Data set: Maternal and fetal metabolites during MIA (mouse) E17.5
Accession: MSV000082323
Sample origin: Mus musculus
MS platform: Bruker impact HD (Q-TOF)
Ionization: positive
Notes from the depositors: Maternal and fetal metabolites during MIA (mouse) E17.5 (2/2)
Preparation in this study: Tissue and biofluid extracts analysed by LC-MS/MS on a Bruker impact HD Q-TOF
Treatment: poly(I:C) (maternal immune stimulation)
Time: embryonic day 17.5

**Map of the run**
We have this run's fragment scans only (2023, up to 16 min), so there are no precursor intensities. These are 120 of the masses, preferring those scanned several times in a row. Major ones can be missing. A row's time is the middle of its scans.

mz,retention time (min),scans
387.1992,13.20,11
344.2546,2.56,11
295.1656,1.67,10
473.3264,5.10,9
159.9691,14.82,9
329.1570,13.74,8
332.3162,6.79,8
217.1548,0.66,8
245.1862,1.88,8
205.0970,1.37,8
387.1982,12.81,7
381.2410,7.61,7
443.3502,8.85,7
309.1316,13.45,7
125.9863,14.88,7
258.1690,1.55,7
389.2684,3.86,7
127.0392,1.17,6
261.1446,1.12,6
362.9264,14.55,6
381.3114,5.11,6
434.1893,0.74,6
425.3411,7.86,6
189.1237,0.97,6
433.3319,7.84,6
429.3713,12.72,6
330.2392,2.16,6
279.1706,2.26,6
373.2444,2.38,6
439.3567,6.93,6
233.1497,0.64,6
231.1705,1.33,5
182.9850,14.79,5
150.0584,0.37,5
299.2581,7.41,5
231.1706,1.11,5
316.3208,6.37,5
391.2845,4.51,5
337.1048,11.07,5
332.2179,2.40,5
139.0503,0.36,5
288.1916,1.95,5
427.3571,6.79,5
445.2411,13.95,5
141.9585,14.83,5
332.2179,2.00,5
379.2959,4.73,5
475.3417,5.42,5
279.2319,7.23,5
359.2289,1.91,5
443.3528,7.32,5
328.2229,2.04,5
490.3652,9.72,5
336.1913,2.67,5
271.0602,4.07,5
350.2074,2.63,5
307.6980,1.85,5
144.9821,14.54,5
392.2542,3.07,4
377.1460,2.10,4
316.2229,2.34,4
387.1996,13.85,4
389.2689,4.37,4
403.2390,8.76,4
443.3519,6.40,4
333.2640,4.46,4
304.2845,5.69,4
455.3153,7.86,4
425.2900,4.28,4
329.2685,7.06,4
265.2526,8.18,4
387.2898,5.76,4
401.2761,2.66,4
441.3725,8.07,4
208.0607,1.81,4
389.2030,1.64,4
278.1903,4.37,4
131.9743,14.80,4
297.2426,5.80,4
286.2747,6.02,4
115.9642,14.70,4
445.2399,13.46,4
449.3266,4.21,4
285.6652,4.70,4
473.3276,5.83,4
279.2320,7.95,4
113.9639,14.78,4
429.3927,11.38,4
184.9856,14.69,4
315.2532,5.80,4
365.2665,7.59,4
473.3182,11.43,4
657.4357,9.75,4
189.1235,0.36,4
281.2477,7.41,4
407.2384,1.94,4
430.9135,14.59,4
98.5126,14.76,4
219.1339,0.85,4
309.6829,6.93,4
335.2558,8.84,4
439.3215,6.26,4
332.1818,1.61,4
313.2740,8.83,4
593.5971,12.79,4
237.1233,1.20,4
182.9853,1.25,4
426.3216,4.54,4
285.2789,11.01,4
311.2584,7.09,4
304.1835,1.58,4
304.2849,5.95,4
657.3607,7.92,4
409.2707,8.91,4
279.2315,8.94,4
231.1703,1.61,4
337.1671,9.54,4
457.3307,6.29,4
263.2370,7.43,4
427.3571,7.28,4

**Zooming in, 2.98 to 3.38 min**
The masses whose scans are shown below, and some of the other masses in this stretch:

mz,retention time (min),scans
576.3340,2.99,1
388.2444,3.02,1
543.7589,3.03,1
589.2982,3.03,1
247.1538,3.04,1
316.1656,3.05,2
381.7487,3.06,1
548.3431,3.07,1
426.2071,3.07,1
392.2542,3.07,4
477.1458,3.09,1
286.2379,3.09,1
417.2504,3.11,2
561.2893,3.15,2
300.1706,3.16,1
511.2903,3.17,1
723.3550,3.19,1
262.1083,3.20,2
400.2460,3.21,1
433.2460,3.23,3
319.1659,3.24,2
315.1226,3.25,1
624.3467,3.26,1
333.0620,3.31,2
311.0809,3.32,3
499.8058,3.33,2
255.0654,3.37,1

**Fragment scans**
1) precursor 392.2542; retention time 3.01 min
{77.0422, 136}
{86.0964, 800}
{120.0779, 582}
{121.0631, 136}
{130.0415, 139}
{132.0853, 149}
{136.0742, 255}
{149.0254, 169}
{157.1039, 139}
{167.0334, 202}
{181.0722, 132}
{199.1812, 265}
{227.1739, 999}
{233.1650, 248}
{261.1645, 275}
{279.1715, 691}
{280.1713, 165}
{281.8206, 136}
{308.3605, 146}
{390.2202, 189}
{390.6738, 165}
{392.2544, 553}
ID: Ion C21H34N3O4+, likely [M+H]+ of C21H33N3O4; structure open. A better scan would help confirm this. (p = 0.74).
Chance of each structure for C21H33N3O4 [M+H]+:
Phe-Leu-Leu, CC(C)CC(NC(=O)C(CC(C)C)NC(=O)C(N)Cc1ccccc1)C(=O)O (12%)
Phe-Ile-Leu, CCC(C)C(NC(=O)C(N)Cc1ccccc1)C(=O)NC(CC(C)C)C(=O)O (11%)
Leu-Phe-Leu, CC(C)CC(N)C(=O)NC(Cc1ccccc1)C(=O)NC(CC(C)C)C(=O)O (5%)
Phe-Leu-Ile, CCC(C)C(NC(=O)C(CC(C)C)NC(=O)C(N)Cc1ccccc1)C(=O)O (4%)
Phe-Ile-Ile, CCC(C)C(NC(=O)C(NC(=O)C(N)Cc1ccccc1)C(C)CC)C(=O)O (3%)
not listed (65%)

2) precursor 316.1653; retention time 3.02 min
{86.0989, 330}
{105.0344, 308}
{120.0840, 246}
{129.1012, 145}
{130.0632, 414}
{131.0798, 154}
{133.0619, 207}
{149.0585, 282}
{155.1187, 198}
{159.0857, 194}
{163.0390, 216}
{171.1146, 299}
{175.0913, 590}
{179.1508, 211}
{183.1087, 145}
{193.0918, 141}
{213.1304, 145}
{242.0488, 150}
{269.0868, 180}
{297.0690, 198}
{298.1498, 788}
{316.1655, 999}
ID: Ion formula C17H22N3O3+; adduct and structure open. A better scan would help confirm this. Much of the strong signal is not assigned to this ion.

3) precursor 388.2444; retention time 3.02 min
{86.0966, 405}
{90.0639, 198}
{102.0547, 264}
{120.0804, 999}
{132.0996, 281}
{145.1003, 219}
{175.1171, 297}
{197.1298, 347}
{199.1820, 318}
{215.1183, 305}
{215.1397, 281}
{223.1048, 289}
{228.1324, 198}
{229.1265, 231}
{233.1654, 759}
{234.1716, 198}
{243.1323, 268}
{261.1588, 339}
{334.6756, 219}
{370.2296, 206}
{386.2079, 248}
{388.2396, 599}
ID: Small ions: 102.0547 C4H8NO2+, 86.0966 C5H12N+. Commonly read as 86.0966 (leucine or isoleucine immonium), though other structures fit.

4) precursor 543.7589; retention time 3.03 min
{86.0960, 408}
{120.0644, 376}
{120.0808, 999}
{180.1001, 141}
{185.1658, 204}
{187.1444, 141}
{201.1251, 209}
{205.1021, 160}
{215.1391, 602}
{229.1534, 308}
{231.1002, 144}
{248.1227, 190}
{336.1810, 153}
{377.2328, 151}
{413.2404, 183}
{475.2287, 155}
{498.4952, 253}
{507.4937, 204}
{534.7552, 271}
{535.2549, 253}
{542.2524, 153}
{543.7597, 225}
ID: Small ions: 120.0808 C8H10N+, 120.0644 C4H10NO3+, 86.0960 C5H12N+. Commonly read as 120.0808 (phenylalanine immonium), 86.0960 (leucine or isoleucine immonium), though other structures fit.

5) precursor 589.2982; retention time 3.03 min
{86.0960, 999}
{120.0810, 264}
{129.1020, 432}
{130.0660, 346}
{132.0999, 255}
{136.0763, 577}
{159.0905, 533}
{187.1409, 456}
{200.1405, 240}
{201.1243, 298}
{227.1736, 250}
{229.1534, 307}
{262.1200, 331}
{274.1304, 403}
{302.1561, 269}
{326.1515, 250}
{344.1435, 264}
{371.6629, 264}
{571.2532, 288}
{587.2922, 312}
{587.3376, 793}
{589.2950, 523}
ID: Small ions: 130.0660 C9H8N+, 120.0810 C8H10N+, 86.0960 C5H12N+. Commonly read as 130.0660 (indole methylene), 120.0810 (phenylalanine immonium), 86.0960 (leucine or isoleucine immonium), though other structures fit.

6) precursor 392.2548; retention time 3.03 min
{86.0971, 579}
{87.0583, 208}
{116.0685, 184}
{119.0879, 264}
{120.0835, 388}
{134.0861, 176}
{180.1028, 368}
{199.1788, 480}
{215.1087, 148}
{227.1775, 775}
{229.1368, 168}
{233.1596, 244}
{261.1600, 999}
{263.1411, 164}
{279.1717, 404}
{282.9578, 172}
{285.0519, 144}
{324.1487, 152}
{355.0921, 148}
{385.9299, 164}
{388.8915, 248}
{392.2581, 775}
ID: Fragments: 261.1600 C15H21N2O2+, 227.1775 C12H23N2O2+, 86.0971 C5H12N+. Tentative composition C21H34N3O4+.

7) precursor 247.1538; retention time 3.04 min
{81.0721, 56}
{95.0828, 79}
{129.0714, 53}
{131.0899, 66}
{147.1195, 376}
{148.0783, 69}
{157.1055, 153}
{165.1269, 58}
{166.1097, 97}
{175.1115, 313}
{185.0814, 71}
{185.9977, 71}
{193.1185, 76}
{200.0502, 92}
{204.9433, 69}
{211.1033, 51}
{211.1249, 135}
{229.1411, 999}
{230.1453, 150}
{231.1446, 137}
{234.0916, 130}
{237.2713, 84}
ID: Ion formula C12H23O5+; adduct and structure open. A better scan would help confirm this.

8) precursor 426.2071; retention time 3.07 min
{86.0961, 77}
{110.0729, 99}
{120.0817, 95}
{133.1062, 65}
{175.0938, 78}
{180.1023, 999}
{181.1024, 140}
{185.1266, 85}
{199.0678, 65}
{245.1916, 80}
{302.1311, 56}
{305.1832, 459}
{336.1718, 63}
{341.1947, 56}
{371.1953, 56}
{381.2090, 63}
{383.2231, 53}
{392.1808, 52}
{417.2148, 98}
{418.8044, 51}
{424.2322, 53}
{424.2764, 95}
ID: Small ions: 120.0817 C8H10N+, 86.0961 C5H12N+.

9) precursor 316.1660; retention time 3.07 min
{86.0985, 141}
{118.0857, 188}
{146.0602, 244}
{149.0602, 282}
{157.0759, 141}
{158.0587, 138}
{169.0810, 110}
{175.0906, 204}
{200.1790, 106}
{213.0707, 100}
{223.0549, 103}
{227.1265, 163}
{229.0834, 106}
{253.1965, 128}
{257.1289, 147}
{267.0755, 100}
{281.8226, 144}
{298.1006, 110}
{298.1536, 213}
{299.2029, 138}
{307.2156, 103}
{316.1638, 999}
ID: Assigned product ions: 298.1536 C17H20N3O2+, 149.0602 C9H9O2+, 146.0602 C9H8NO+, 118.0857 C5H12NO2+. Tentative composition C17H22N3O3+.

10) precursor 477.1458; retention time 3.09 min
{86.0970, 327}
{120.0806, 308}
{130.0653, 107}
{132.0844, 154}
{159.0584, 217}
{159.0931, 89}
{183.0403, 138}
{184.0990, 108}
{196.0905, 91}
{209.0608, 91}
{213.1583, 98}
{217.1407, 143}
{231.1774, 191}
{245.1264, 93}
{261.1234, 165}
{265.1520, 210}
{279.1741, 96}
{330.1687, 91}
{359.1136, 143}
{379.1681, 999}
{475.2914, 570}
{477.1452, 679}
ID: Mass differences fit H3PO4 to 379.1681. Small ions: 130.0653 C9H8N+, 120.0806 C8H10N+, 86.0970 C5H12N+. Commonly read as 120.0806 (phenylalanine immonium), 86.0970 (leucine or isoleucine immonium), though other structures fit.

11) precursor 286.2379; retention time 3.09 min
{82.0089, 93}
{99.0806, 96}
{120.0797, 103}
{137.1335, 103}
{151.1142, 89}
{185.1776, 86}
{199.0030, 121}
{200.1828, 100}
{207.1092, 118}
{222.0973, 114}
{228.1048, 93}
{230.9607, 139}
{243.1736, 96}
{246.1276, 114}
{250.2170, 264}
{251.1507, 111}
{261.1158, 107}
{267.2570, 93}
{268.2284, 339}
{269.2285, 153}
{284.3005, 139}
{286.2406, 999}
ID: Mass differences fit H2O to 268.2284, 2 H2O to 250.2170. Assigned product ions: 268.2284 C16H30NO2+, 250.2170 C16H28NO+, 137.1335 C10H17+, 120.0797 C8H10N+, 99.0806 C6H11O+. Tentative composition C16H32NO3+.

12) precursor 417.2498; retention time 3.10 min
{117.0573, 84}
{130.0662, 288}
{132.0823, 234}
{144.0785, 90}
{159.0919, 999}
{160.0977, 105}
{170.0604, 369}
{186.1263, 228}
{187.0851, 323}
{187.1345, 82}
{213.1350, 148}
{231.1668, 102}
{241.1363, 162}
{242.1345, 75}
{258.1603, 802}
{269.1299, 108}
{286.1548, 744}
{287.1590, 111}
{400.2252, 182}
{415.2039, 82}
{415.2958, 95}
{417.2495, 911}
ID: Mass differences fit NH3 to 400.2252. Fragments: 286.1548 C16H20N3O2+, 258.1603 C15H20N3O+, 170.0604 C11H8NO+, 159.0919 C10H11N2+. Ion C22H33N4O4+, likely [M+H]+ of C22H32N4O4; structure open. (p = 0.93).
Chance of each structure for C22H32N4O4 [M+H]+:
CC(C)CC(NC(=O)C(NC(=O)C(N)Cc1c[nH]c2ccccc12)C(C)C)C(=O)O (14%)
CCC(C)C(NC(=O)C(NC(=O)C(N)Cc1c[nH]c2ccccc12)C(C)C)C(=O)O (10%)
not listed (76%)

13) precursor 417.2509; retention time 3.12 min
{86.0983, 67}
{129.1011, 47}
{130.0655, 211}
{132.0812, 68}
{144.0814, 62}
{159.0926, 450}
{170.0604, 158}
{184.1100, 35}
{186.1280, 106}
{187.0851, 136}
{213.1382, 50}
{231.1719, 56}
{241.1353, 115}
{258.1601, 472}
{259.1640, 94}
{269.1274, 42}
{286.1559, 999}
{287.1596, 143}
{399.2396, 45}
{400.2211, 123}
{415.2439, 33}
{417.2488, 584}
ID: Ion C22H33N4O4+, likely [M+H]+ of C22H32N4O4; structure open. (p = 0.94).
Chance of each structure for C22H32N4O4 [M+H]+:
CC(C)CC(NC(=O)C(NC(=O)C(N)Cc1c[nH]c2ccccc12)C(C)C)C(=O)O (14%)
CCC(C)C(NC(=O)C(NC(=O)C(N)Cc1c[nH]c2ccccc12)C(C)C)C(=O)O (10%)
not listed (76%)

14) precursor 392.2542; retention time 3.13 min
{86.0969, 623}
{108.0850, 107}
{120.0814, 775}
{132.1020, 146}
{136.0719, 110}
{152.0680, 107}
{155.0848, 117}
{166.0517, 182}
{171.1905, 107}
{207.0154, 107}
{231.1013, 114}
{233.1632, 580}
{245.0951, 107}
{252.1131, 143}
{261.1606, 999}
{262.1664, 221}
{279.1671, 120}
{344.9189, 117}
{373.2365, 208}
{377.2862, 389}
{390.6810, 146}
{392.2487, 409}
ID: Fragments: 261.1606 C15H21N2O2+, 132.1020 C6H14NO2+, 120.0814 C8H10N+, 86.0969 C5H12N+. Ion C21H34N3O4+, likely [M+H]+ of C21H33N3O4; structure open. (p = 0.99).
Chance of each structure for C21H33N3O4 [M+H]+:
Leu-Phe-Leu, CC(C)CC(N)C(=O)NC(Cc1ccccc1)C(=O)NC(CC(C)C)C(=O)O (6%)
Phe-Leu-Leu, CC(C)CC(NC(=O)C(CC(C)C)NC(=O)C(N)Cc1ccccc1)C(=O)O (6%)
Phe-Leu-Ile, CCC(C)C(NC(=O)C(CC(C)C)NC(=O)C(N)Cc1ccccc1)C(=O)O (3%)
Leu-Phe-Ile, CCC(C)C(NC(=O)C(Cc1ccccc1)NC(=O)C(N)CC(C)C)C(=O)O (3%)
Phe-Ile-Leu, CCC(C)C(NC(=O)C(N)Cc1ccccc1)C(=O)NC(CC(C)C)C(=O)O (3%)
not listed (79%)

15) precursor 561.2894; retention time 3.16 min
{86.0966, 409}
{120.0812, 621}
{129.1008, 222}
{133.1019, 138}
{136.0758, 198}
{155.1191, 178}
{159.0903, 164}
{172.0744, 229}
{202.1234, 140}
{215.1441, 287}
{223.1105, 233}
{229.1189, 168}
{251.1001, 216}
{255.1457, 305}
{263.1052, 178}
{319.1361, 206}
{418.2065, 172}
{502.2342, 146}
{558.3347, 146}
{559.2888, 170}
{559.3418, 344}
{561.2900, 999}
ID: Tentative composition C23H41N6O10+. This spectrum alone may not be enough to confirm it. (p = 0.65)

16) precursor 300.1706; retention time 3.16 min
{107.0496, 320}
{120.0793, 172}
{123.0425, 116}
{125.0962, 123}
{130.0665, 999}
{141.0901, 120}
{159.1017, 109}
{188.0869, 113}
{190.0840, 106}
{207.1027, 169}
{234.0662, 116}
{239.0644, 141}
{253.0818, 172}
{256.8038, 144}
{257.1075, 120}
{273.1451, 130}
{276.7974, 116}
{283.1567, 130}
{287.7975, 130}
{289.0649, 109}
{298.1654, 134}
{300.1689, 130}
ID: Ion C17H22N3O2+, likely [M+H]+ of C17H21N3O2; structure open.

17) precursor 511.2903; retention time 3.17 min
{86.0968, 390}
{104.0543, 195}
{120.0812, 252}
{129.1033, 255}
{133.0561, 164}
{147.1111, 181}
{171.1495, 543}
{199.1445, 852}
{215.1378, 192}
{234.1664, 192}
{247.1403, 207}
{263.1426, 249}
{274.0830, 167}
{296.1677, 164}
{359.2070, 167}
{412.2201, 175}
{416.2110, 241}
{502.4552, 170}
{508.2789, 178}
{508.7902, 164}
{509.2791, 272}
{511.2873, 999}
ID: Tentative composition C26H40N4NaO5+. Another ion of the same compound would help confirm this. (p = 0.61)

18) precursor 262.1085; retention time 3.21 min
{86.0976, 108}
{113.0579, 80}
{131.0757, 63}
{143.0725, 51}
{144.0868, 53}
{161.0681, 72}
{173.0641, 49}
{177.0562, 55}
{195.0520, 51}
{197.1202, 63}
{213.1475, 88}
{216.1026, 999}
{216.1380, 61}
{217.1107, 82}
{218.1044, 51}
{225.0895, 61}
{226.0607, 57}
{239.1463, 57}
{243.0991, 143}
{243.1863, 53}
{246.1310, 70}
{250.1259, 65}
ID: Mass differences fit CH2O2 to 216.1026. Assigned ions: 216.1026 C13H14NO2+, 177.0562 C10H9O3+. Tentative composition C14H16NO4+. (p = 0.63)

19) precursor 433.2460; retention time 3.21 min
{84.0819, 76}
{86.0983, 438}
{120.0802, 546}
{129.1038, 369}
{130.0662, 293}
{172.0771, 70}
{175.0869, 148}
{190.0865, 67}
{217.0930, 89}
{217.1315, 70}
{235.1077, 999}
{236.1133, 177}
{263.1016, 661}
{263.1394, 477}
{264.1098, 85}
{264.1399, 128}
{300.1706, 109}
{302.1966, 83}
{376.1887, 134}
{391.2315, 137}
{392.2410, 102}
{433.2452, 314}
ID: Small ions: 130.0662 C9H8N+, 129.1038 C6H13N2O+, 84.0819 C5H10N+. Commonly read as 130.0662 (indole methylene), though other structures fit.

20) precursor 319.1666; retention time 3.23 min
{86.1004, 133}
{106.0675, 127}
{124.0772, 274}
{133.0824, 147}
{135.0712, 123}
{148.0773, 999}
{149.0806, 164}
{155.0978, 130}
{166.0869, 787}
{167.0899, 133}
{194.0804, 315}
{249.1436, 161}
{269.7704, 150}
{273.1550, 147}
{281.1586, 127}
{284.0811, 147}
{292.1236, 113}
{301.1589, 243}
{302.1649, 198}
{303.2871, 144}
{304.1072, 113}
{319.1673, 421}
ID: Ion formula C17H23N2O4+; adduct and structure open. A better scan would help confirm this. Much of the strong signal is not assigned to this ion.

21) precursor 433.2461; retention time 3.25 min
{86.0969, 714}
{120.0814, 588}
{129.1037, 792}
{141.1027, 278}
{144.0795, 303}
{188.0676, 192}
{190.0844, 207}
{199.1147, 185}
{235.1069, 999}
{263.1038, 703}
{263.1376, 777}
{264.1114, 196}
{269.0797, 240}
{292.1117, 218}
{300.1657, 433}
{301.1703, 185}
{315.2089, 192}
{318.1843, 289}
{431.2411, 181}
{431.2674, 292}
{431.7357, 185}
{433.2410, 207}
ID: Small ions: 129.1037 C6H13N2O+, 120.0814 C8H10N+, 86.0969 C5H12N+. Commonly read as 120.0814 (phenylalanine immonium), 86.0969 (leucine or isoleucine immonium), though other structures fit.

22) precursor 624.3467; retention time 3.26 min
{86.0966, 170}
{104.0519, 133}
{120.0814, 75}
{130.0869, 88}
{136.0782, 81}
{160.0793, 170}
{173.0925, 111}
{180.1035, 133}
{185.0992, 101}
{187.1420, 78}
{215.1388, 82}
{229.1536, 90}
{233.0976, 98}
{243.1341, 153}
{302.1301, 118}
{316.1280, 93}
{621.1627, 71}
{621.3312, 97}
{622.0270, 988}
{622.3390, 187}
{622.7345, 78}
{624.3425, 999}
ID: Small ions: 120.0814 C8H10N+, 86.0966 C5H12N+. Commonly read as 86.0966 (leucine or isoleucine immonium), though other structures fit.

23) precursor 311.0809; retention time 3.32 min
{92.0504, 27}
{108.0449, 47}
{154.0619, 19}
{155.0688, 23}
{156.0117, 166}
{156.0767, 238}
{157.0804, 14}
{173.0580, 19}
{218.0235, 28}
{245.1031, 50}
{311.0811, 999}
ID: Assigned product ions: 156.0767 C6H10N3O2+, 156.0117 C6H6NO2S+. [M+H]+, C12H14N4O4S, c1cc(N)ccc1S(=O)(=O)Nc1cc(OC)nc(OC)n1, Sulfadimethoxine [level 2] A positional isomer or stereoisomer could give the same spectrum.

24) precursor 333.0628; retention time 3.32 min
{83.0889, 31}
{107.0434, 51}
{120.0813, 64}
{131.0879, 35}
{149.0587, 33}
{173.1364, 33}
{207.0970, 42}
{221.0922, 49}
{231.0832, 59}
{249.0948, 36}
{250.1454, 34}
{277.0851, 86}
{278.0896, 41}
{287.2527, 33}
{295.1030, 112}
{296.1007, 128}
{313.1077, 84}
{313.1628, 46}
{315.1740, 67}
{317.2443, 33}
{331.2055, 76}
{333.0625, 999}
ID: Appears at about the same time as scan 23, and the two masses fit one molecule, C12H14N4O4S, as [M+H]+ there and [M+Na]+ here. That would make the ion C12H14N4NaO4S+.

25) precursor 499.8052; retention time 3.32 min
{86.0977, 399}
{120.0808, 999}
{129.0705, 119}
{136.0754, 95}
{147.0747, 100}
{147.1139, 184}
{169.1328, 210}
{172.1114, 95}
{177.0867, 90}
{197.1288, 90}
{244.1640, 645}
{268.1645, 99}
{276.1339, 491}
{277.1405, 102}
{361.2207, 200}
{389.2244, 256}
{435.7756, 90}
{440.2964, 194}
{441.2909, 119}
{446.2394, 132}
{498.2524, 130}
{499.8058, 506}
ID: Small ions: 129.0705 C10H9+, 120.0808 C8H10N+, 86.0977 C5H12N+. Commonly read as 120.0808 (phenylalanine immonium), 86.0977 (leucine or isoleucine immonium), though other structures fit.

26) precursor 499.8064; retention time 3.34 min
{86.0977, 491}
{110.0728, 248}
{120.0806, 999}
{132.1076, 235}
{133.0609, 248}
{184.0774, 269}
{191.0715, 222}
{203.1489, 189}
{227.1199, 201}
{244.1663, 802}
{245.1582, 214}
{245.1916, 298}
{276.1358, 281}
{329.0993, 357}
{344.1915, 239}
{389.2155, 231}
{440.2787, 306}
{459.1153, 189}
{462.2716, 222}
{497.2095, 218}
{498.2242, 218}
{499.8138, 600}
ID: Small ions: 120.0806 C8H10N+, 86.0977 C5H12N+. Commonly read as 120.0806 (phenylalanine immonium), 86.0977 (leucine or isoleucine immonium), though other structures fit.

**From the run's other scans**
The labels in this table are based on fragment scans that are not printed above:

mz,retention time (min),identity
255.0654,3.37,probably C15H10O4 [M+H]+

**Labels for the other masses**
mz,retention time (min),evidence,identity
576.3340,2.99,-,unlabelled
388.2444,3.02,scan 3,unlabelled
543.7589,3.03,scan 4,unlabelled
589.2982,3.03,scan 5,unlabelled
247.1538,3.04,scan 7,probably C12H23O5+
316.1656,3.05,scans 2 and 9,probably C17H22N3O3+ (the spectrum may be mixed)
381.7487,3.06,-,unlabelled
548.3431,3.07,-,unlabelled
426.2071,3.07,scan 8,unlabelled
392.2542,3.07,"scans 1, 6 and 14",probably C21H33N3O4 [M+H]+
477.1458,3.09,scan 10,unlabelled
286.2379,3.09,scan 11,tentatively C16H32NO3+
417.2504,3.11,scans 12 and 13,probably C22H32N4O4 [M+H]+
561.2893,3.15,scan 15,tentatively C23H41N6O10+
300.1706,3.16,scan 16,probably C17H21N3O2 [M+H]+
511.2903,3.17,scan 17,tentatively C26H40N4NaO5+
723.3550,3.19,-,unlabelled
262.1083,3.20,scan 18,tentatively C14H16NO4+
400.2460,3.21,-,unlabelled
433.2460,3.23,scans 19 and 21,unlabelled
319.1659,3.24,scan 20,probably C17H23N2O4+ (the spectrum may be mixed)
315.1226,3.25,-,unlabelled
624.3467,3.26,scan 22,unlabelled
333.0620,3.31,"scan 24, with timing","probably [M+Na]+ of the molecule that gives 311.0809 (putatively Sulfadimethoxine), often an added standard"
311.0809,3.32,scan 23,"putatively Sulfadimethoxine, C12H14N4O4S [M+H]+, often an added standard"
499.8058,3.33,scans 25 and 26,unlabelled

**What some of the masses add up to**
- At 3.32 min, 2 masses probably come from one molecule, putatively Sulfadimethoxine (C12H14N4O4S), often an added standard: 311.0809 [M+H]+ and 333.0620 [M+Na]+.